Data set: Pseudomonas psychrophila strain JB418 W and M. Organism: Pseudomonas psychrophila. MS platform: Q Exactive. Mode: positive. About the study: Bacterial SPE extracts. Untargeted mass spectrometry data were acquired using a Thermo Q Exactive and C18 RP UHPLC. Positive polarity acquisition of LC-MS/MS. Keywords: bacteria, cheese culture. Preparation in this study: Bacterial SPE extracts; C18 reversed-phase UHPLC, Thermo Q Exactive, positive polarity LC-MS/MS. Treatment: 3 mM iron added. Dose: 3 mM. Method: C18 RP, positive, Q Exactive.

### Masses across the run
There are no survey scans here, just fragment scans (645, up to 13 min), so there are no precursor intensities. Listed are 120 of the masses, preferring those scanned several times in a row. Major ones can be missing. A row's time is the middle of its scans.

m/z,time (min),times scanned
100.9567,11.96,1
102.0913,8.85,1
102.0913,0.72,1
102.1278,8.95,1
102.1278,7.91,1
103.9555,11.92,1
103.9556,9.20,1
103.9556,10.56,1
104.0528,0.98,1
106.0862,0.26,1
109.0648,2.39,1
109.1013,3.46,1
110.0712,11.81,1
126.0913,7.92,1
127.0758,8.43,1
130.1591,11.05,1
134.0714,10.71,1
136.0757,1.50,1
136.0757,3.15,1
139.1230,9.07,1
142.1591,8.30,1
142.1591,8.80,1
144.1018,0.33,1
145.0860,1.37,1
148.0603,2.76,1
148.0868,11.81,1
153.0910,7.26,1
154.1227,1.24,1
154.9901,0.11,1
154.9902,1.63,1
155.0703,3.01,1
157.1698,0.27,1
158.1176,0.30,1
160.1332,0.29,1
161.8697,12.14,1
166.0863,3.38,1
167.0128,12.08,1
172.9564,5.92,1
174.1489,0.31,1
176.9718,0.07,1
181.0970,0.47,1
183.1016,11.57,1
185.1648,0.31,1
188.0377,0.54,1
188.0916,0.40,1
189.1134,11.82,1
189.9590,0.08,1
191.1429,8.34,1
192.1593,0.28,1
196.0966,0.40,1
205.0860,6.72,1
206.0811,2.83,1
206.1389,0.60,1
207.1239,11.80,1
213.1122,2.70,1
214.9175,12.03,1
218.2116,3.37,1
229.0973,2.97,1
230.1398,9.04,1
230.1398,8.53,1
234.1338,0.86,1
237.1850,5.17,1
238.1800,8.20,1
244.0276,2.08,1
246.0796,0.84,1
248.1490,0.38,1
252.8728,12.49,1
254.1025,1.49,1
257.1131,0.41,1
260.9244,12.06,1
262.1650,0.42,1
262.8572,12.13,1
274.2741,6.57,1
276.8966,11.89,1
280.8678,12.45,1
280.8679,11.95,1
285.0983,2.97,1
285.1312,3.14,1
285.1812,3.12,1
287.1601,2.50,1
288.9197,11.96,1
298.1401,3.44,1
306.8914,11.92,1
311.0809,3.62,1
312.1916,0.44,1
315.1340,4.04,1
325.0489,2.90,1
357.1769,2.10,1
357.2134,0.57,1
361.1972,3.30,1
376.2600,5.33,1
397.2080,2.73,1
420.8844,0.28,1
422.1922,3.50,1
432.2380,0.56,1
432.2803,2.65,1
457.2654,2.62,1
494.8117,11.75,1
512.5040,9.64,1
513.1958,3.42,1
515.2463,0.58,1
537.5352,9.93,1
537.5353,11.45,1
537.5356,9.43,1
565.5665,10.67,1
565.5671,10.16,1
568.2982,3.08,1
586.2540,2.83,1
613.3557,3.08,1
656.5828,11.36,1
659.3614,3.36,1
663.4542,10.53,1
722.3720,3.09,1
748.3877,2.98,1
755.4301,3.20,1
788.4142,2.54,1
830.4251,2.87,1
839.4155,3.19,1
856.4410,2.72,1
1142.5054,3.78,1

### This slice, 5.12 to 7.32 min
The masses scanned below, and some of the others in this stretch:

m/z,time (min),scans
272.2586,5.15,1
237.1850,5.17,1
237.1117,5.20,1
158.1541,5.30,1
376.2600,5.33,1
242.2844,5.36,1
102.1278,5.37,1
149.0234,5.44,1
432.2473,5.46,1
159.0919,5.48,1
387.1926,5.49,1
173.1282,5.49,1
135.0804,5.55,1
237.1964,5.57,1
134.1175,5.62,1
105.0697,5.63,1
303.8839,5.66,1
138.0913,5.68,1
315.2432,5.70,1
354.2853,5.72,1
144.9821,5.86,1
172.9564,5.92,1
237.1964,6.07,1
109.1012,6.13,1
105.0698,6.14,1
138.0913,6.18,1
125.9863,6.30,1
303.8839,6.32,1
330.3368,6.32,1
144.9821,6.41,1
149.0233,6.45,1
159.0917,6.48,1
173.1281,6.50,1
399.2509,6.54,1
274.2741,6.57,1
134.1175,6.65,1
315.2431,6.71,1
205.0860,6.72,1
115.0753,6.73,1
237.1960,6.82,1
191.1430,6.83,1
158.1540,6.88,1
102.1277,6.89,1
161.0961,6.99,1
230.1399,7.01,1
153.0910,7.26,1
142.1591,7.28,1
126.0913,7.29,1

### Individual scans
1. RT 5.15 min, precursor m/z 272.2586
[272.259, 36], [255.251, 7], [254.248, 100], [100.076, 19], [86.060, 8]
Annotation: Likely formula C16H33NO2 ([M+H]+, ion C16H34NO2+). (p = 0.81).
Peak formulas, by exact mass:
- 86.060 C4H8NO+
- 100.076 C5H10NO+
- 254.248 C16H32NO+ loss of H2O
- 272.259 precursor
Possible structures for C16H33NO2 [M+H]+ (probability):
- CCCCCCCCCCCCN1CCOC(O)C1 (in silico), p=11%
- none of these, p=89%

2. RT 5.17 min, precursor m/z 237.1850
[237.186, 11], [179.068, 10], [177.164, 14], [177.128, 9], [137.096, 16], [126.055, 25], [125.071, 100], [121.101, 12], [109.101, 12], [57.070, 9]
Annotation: Ion formula probably C15H25O2+. Much of the strong signal is not assigned to this ion.

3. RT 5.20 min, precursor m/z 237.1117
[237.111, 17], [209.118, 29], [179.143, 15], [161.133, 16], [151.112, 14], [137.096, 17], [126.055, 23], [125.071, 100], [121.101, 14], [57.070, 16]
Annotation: Ion formula C13H17O4+; adduct and structure open. This scan alone may not settle the call.

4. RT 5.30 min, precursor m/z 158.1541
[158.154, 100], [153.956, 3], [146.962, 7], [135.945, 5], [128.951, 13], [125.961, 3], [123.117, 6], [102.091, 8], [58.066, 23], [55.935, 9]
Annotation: Likely formula C9H19NO ([M+H]+, ion C9H20NO+).

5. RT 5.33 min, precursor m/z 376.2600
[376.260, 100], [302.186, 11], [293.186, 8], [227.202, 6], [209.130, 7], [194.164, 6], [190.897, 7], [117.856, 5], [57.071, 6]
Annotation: Ion formula C21H34N3O3+; adduct and structure open. This scan alone may not settle the call.

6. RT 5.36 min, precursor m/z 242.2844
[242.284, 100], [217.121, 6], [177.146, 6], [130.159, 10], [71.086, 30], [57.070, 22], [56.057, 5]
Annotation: Ion formula C16H36N+; adduct and structure open. (p = 1.00). Likely class: Organonitrogen compounds.
Peak formulas, by exact mass:
- 57.070 C4H9+
- 71.086 C5H11+
- 130.159 C8H20N+
- 242.284 precursor

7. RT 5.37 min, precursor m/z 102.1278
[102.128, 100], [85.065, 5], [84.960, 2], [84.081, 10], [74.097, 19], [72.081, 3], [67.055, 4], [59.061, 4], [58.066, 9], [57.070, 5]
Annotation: Likely formula C6H15N ([M+H]+, ion C6H16N+). (p = 0.93). Likely class: Organonitrogen compounds.
Peak formulas, by exact mass:
- 57.070 C4H9+ loss of C2H7N
- 58.066 C3H8N+ loss of C3H8
- 72.081 C4H10N+ loss of C2H6
- 74.097 C4H12N+ loss of C2H4
- 102.128 precursor
Possible structures for C6H15N [M+H]+ (probability):
- Triethylamine, CCN(CC)CC, p=35%
- N,N-dimethylbutylamine, CCCCN(C)C, p=4%
- hexylamine, CCCCCCN, p=3%
- none of these, p=58%

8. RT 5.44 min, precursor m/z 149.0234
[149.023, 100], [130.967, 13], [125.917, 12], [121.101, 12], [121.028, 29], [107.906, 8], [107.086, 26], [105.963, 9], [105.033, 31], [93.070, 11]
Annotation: Ion formula C8H5O3+; adduct and structure open.

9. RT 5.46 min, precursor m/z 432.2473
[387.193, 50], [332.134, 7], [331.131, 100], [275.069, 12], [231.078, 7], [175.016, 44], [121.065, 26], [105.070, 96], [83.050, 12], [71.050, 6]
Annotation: By mass alone: 121.065 C8H9O+, 105.070 C8H9+, 83.050 C5H7O+, 71.050 C4H7O+.

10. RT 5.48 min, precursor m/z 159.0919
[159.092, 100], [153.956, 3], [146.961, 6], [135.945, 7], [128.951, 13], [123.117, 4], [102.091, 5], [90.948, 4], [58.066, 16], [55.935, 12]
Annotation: By mass alone: 123.117 C9H15+.

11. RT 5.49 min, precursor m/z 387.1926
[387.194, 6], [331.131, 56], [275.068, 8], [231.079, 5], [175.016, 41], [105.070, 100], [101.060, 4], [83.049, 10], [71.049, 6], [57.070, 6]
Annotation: Ion formula probably C21H27N2O5+. This scan alone may not settle the call. (p = 0.73).
Peak formulas, by exact mass:
- 57.070 C4H9+
- 71.049 C4H7O+
- 83.049 C5H7O+
- 101.060 C5H9O2+
- 105.070 C8H9+
- 387.194 precursor

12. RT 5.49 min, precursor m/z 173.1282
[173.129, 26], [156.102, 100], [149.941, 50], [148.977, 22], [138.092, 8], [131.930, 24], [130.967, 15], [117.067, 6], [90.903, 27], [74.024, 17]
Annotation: Mass differences fit NH3 to 156.102. By mass alone: 156.102 C8H14NO2+, 74.024 C2H4NO2+.

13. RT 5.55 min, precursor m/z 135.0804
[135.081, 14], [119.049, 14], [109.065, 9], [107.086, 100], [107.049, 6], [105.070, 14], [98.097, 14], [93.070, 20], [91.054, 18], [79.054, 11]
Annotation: Likely formula C9H10O ([M+H]+, ion C9H11O+). (p = 0.85). Likely class: Benzene and substituted derivatives.
Peak formulas, by exact mass:
- 79.054 C6H7+ loss of C3H4O
- 91.054 C7H7+ loss of C2H4O
- 93.070 C7H9+ loss of C2H2O
- 105.070 C8H9+ loss of CH2O
- 107.049 C7H7O+ loss of C2H4
- 107.086 C8H11+ loss of CO
- 109.065 C7H9O+ loss of C2H2
- 119.049 C8H7O+ loss of CH4
- 135.081 precursor
Possible structures for C9H10O [M+H]+ (probability):
- 3,4-Dimethylbenzaldehyde, Cc1ccc(C=O)cc1C, p=15%
- 2,4-Dimethylbenzaldehyde, Cc1ccc(C=O)c(C)c1, p=7%
- 3,5-Dimethylbenzaldehyde, Cc1cc(C)cc(C=O)c1, p=4%
- none of these, p=74%

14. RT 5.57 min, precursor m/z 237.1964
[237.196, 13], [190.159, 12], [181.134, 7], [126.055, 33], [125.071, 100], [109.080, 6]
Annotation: Likely formula C14H24N2O ([M+H]+, ion C14H25N2O+). (p = 0.81).
Peak formulas, by exact mass:
- 125.071 C6H9N2O+
- 181.134 C10H17N2O+ loss of C4H8
- 190.159 C13H20N+ loss of CH5NO
- 237.196 precursor

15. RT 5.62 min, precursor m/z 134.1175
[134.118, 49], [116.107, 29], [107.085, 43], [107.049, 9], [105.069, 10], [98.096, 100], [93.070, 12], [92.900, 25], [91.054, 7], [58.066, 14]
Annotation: Likely Diisopropanolamine, CC(O)CNCC(C)O (C6H15NO2, [M+H]+). (p = 0.80). Likely class: Organooxygen compounds.
Peak formulas, by exact mass:
- 58.066 C3H8N+ loss of C3H8O2
- 98.096 C6H12N+ loss of 2 H2O
- 116.107 C6H14NO+ loss of H2O
- 134.118 precursor
Possible structures for C6H15NO2 [M+H]+ (probability):
- Diisopropanolamine, CC(O)CNCC(C)O, p=80%
- 2-(propylamino)propane-1,1-diol, CCCNC(C)C(O)O, p=4%
- none of these, p=16%

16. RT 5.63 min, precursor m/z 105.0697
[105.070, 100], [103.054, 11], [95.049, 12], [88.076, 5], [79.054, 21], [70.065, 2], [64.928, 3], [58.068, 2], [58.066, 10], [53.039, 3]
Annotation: By mass alone: 103.054 C8H7+, 79.054 C6H7+, 53.039 C4H5+.

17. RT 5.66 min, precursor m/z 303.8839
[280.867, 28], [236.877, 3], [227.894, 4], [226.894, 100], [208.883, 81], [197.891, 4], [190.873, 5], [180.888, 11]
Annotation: Likely inorganic or metal-containing ion. (p = 0.80)

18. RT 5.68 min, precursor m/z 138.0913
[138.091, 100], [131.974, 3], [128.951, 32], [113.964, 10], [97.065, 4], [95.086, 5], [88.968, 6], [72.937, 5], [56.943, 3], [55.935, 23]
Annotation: Likely inorganic or metal-containing ion. This scan alone may not settle the call. (p = 0.78)

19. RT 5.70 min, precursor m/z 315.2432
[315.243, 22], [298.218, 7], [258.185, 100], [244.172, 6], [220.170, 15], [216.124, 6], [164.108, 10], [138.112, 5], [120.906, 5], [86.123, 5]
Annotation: Ion formula probably C20H31N2O+. (p = 0.88).
Peak formulas, by exact mass:
- 164.108 C10H14NO+
- 220.170 C14H22NO+ loss of C6H9N
- 258.185 C17H24NO+ loss of C3H7N
- 315.243 precursor

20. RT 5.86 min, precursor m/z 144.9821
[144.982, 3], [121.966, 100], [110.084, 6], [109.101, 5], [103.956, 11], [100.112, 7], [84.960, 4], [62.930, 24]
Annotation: Likely inorganic or metal-containing ion. (p = 0.80)

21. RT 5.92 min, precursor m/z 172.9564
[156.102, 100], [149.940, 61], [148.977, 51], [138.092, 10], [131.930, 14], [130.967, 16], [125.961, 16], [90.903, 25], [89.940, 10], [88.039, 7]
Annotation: Likely inorganic or metal-containing ion. (p = 0.65)

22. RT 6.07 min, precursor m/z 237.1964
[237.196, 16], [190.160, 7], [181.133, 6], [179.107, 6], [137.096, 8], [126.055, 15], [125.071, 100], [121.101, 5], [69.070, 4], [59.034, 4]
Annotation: Likely formula C14H24N2O ([M+H]+, ion C14H25N2O+). (p = 0.81).
Peak formulas, by exact mass:
- 69.070 C5H9+
- 121.101 C9H13+
- 125.071 C6H9N2O+
- 137.096 C9H13O+
- 181.133 C10H17N2O+ loss of C4H8
- 190.160 C13H20N+ loss of CH5NO
- 237.196 precursor

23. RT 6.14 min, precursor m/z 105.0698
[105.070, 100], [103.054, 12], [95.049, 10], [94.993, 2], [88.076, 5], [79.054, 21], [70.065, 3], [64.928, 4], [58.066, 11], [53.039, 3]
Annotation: By mass alone: 103.054 C8H7+, 79.054 C6H7+, 53.039 C4H5+.

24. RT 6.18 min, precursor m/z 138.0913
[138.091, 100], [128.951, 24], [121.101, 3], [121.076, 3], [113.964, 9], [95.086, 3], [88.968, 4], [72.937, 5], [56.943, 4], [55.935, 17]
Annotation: Ion formula probably C8H12NO+. This spectrum alone may not be enough to confirm it.

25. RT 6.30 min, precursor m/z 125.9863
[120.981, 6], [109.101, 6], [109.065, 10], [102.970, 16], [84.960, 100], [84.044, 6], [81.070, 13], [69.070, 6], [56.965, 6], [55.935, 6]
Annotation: Probably not a sample metabolite as such: calcium adduct ion, CaC3H4NO2+. (p = 0.65)

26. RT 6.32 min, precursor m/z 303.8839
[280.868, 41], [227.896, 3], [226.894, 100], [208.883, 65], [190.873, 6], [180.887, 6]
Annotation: Likely inorganic or metal-containing ion. (p = 0.80)

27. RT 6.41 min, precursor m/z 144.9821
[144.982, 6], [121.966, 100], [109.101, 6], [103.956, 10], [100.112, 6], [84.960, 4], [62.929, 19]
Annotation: Likely inorganic or metal-containing ion. (p = 0.80)

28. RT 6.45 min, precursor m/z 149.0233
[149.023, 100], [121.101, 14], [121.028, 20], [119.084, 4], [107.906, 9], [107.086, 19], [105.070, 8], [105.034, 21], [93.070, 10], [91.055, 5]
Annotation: Ion formula C8H5O3+; adduct and structure open.

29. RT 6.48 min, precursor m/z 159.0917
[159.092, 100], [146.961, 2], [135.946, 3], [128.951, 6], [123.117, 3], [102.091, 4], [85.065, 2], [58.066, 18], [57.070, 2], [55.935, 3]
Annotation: By mass alone: 123.117 C9H15+, 58.066 C3H8N+.

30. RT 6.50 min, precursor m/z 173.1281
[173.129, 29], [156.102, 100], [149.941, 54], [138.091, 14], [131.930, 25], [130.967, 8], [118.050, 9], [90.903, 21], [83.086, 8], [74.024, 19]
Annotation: Mass differences fit NH3 to 156.102, H2O + NH3 to 138.091. By mass alone: 156.102 C8H14NO2+, 83.086 C6H11+, 74.024 C2H4NO2+.

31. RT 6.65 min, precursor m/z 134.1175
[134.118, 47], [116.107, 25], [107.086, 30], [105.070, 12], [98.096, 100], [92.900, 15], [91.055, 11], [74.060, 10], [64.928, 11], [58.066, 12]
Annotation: Likely Diisopropanolamine, CC(O)CNCC(C)O (C6H15NO2, [M+H]+). (p = 0.80). Likely class: Organooxygen compounds.
Peak formulas, by exact mass:
- 58.066 C3H8N+ loss of C3H8O2
- 74.060 C3H8NO+ loss of C3H8O
- 98.096 C6H12N+ loss of 2 H2O
- 116.107 C6H14NO+ loss of H2O
- 134.118 precursor
Possible structures for C6H15NO2 [M+H]+ (probability):
- Diisopropanolamine, CC(O)CNCC(C)O, p=80%
- 2-(propylamino)propane-1,1-diol, CCCNC(C)C(O)O, p=4%
- none of these, p=16%

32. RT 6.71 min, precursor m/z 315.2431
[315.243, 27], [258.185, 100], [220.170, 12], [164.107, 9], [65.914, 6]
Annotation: Ion formula probably C20H31N2O+. (p = 0.88).
Peak formulas, by exact mass:
- 164.107 C10H14NO+
- 220.170 C14H22NO+ loss of C6H9N
- 258.185 C17H24NO+ loss of C3H7N
- 315.243 precursor

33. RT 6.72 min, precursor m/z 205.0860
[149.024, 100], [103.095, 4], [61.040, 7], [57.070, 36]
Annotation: Ion formula C12H13O3+; adduct and structure open. (p = 0.93).
Peak formulas, by exact mass:
- 57.070 C4H9+
- 149.024 C8H5O3+ loss of C4H8

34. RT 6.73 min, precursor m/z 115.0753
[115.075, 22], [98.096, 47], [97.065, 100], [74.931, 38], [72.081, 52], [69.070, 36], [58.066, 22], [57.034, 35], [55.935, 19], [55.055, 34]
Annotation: Mass differences fit H2O to 97.065, CH2O2 to 69.070, C2H4O2 to 55.055. By mass alone: 97.065 C6H9O+, 69.070 C5H9+, 58.066 C3H8N+, 57.034 C3H5O+, 55.055 C4H7+.

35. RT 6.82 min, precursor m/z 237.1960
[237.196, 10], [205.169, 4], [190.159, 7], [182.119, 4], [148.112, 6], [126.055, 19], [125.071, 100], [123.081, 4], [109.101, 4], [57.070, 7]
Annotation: Likely formula C14H24N2O ([M+H]+, ion C14H25N2O+). (p = 0.79).
Peak formulas, by exact mass:
- 57.070 C4H9+
- 109.101 C8H13+
- 123.081 C8H11O+
- 125.071 C6H9N2O+
- 148.112 C10H14N+ loss of C4H11NO
- 190.159 C13H20N+ loss of CH5NO
- 237.196 precursor

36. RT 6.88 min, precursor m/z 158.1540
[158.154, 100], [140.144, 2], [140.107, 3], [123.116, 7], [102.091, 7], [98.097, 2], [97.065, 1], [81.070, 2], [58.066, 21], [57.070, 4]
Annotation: Likely 2,2,6,6-Tetramethyl-4-piperidinol, CC1(C)CC(O)CC(C)(C)N1 (C9H19NO, [M+H]+). (p = 0.76).
Peak formulas, by exact mass:
- 57.070 C4H9+
- 58.066 C3H8N+
- 81.070 C6H9+
- 98.097 C6H12N+ loss of C3H8O
- 102.091 C5H12NO+ loss of C4H8
- 123.116 C9H15+ loss of H2O + NH3
- 140.144 C9H18N+ loss of H2O
- 158.154 precursor
Possible structures for C9H19NO [M+H]+ (probability):
- 2,2,6,6-Tetramethyl-4-piperidinol, CC1(C)CC(O)CC(C)(C)N1, p=76%
- none of these, p=24%

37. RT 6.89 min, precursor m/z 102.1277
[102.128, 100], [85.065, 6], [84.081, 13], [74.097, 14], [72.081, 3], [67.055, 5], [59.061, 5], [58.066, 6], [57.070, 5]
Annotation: Ion formula C6H16N+; adduct and structure open. This scan alone may not settle the call.

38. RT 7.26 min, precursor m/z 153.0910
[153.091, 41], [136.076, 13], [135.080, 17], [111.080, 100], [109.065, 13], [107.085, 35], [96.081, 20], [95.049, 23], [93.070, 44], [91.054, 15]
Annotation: Ion formula C9H13O2+; adduct and structure open. (p = 1.00).
Peak formulas, by exact mass:
- 91.054 C7H7+ loss of C2H6O2
- 93.070 C7H9+ loss of C2H4O2
- 95.049 C6H7O+ loss of C3H6O
- 107.085 C8H11+ loss of CH2O2
- 109.065 C7H9O+ loss of C2H4O
- 111.080 C7H11O+ loss of C2H2O
- 135.080 C9H11O+ loss of H2O
- 153.091 precursor

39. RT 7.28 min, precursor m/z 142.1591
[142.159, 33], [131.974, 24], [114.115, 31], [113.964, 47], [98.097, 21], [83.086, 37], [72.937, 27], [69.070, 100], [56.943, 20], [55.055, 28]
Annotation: Ion formula C9H20N+; adduct and structure open. (p = 1.00).
Peak formulas, by exact mass:
- 55.055 C4H7+ loss of C5H13N
- 69.070 C5H9+ loss of C4H11N
- 83.086 C6H11+ loss of C3H9N
- 98.097 C6H12N+ loss of C3H8
- 142.159 precursor

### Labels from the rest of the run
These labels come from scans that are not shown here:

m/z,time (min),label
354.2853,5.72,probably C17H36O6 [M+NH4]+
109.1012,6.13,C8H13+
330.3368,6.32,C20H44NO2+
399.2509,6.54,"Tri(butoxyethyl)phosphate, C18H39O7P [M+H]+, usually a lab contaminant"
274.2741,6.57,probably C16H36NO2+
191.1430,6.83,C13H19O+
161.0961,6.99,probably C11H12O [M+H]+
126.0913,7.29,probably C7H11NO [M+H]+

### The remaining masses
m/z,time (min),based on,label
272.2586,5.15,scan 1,probably C16H33NO2 [M+H]+
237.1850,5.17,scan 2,tentatively C15H25O2+ (the spectrum may be mixed)
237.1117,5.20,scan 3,probably C13H17O4+
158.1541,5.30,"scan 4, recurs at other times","probably C9H19NO [M+H]+ (perhaps background, or a peak's tail)"
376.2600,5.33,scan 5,probably C21H34N3O3+
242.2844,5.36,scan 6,C16H36N+
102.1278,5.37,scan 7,probably C6H15N [M+H]+
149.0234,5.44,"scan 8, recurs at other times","probably C8H5O3+ (perhaps background, or a peak's tail)"
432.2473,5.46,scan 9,unassigned
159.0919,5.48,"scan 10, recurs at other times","unassigned (perhaps background, or a peak's tail)"
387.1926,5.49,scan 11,tentatively C21H27N2O5+
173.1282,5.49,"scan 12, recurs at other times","unassigned (perhaps background, or a peak's tail)"
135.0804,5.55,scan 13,probably C9H10O [M+H]+
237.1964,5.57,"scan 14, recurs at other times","probably C14H24N2O [M+H]+ (perhaps background, or a peak's tail)"
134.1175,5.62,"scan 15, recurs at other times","likely Diisopropanolamine, C6H15NO2 [M+H]+, usually a lab contaminant (perhaps background, or a peak's tail)"
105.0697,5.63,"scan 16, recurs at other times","unassigned (perhaps background, or a peak's tail)"
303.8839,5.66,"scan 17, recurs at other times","probably an inorganic or metal-containing ion (perhaps background, or a peak's tail)"
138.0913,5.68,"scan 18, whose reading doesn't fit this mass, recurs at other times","unassigned (perhaps background, or a peak's tail)"
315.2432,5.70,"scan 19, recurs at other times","tentatively C20H31N2O+ (perhaps background, or a peak's tail)"
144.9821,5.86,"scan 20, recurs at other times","probably an inorganic or metal-containing ion (perhaps background, or a peak's tail)"
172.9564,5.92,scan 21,probably an inorganic or metal-containing ion
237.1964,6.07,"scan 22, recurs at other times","probably C14H24N2O [M+H]+ (perhaps background, or a peak's tail)"
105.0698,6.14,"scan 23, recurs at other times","unassigned (perhaps background, or a peak's tail)"
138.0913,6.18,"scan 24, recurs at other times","tentatively C8H12NO+ (perhaps background, or a peak's tail)"
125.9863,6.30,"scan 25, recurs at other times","probably a calcium adduct ion (perhaps background, or a peak's tail)"
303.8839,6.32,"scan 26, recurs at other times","probably an inorganic or metal-containing ion (perhaps background, or a peak's tail)"
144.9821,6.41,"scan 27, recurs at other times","probably an inorganic or metal-containing ion (perhaps background, or a peak's tail)"
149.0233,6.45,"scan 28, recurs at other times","probably C8H5O3+ (perhaps background, or a peak's tail)"
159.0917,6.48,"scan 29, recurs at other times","unassigned (perhaps background, or a peak's tail)"
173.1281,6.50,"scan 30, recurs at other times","unassigned (perhaps background, or a peak's tail)"
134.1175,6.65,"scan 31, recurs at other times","likely Diisopropanolamine, C6H15NO2 [M+H]+, usually a lab contaminant (perhaps background, or a peak's tail)"
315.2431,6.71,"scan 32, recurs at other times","tentatively C20H31N2O+ (perhaps background, or a peak's tail)"
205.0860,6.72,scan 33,C12H13O3+
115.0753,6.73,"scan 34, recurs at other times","unassigned (perhaps background, or a peak's tail)"
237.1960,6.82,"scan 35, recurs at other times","probably C14H24N2O [M+H]+ (perhaps background, or a peak's tail)"
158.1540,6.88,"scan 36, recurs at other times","likely 2,2,6,6-Tetramethyl-4-piperidinol, C9H19NO [M+H]+, usually a lab contaminant (perhaps background, or a peak's tail)"
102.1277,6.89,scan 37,probably C6H16N+
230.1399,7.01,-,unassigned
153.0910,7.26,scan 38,C9H13O2+
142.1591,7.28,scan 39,C9H20N+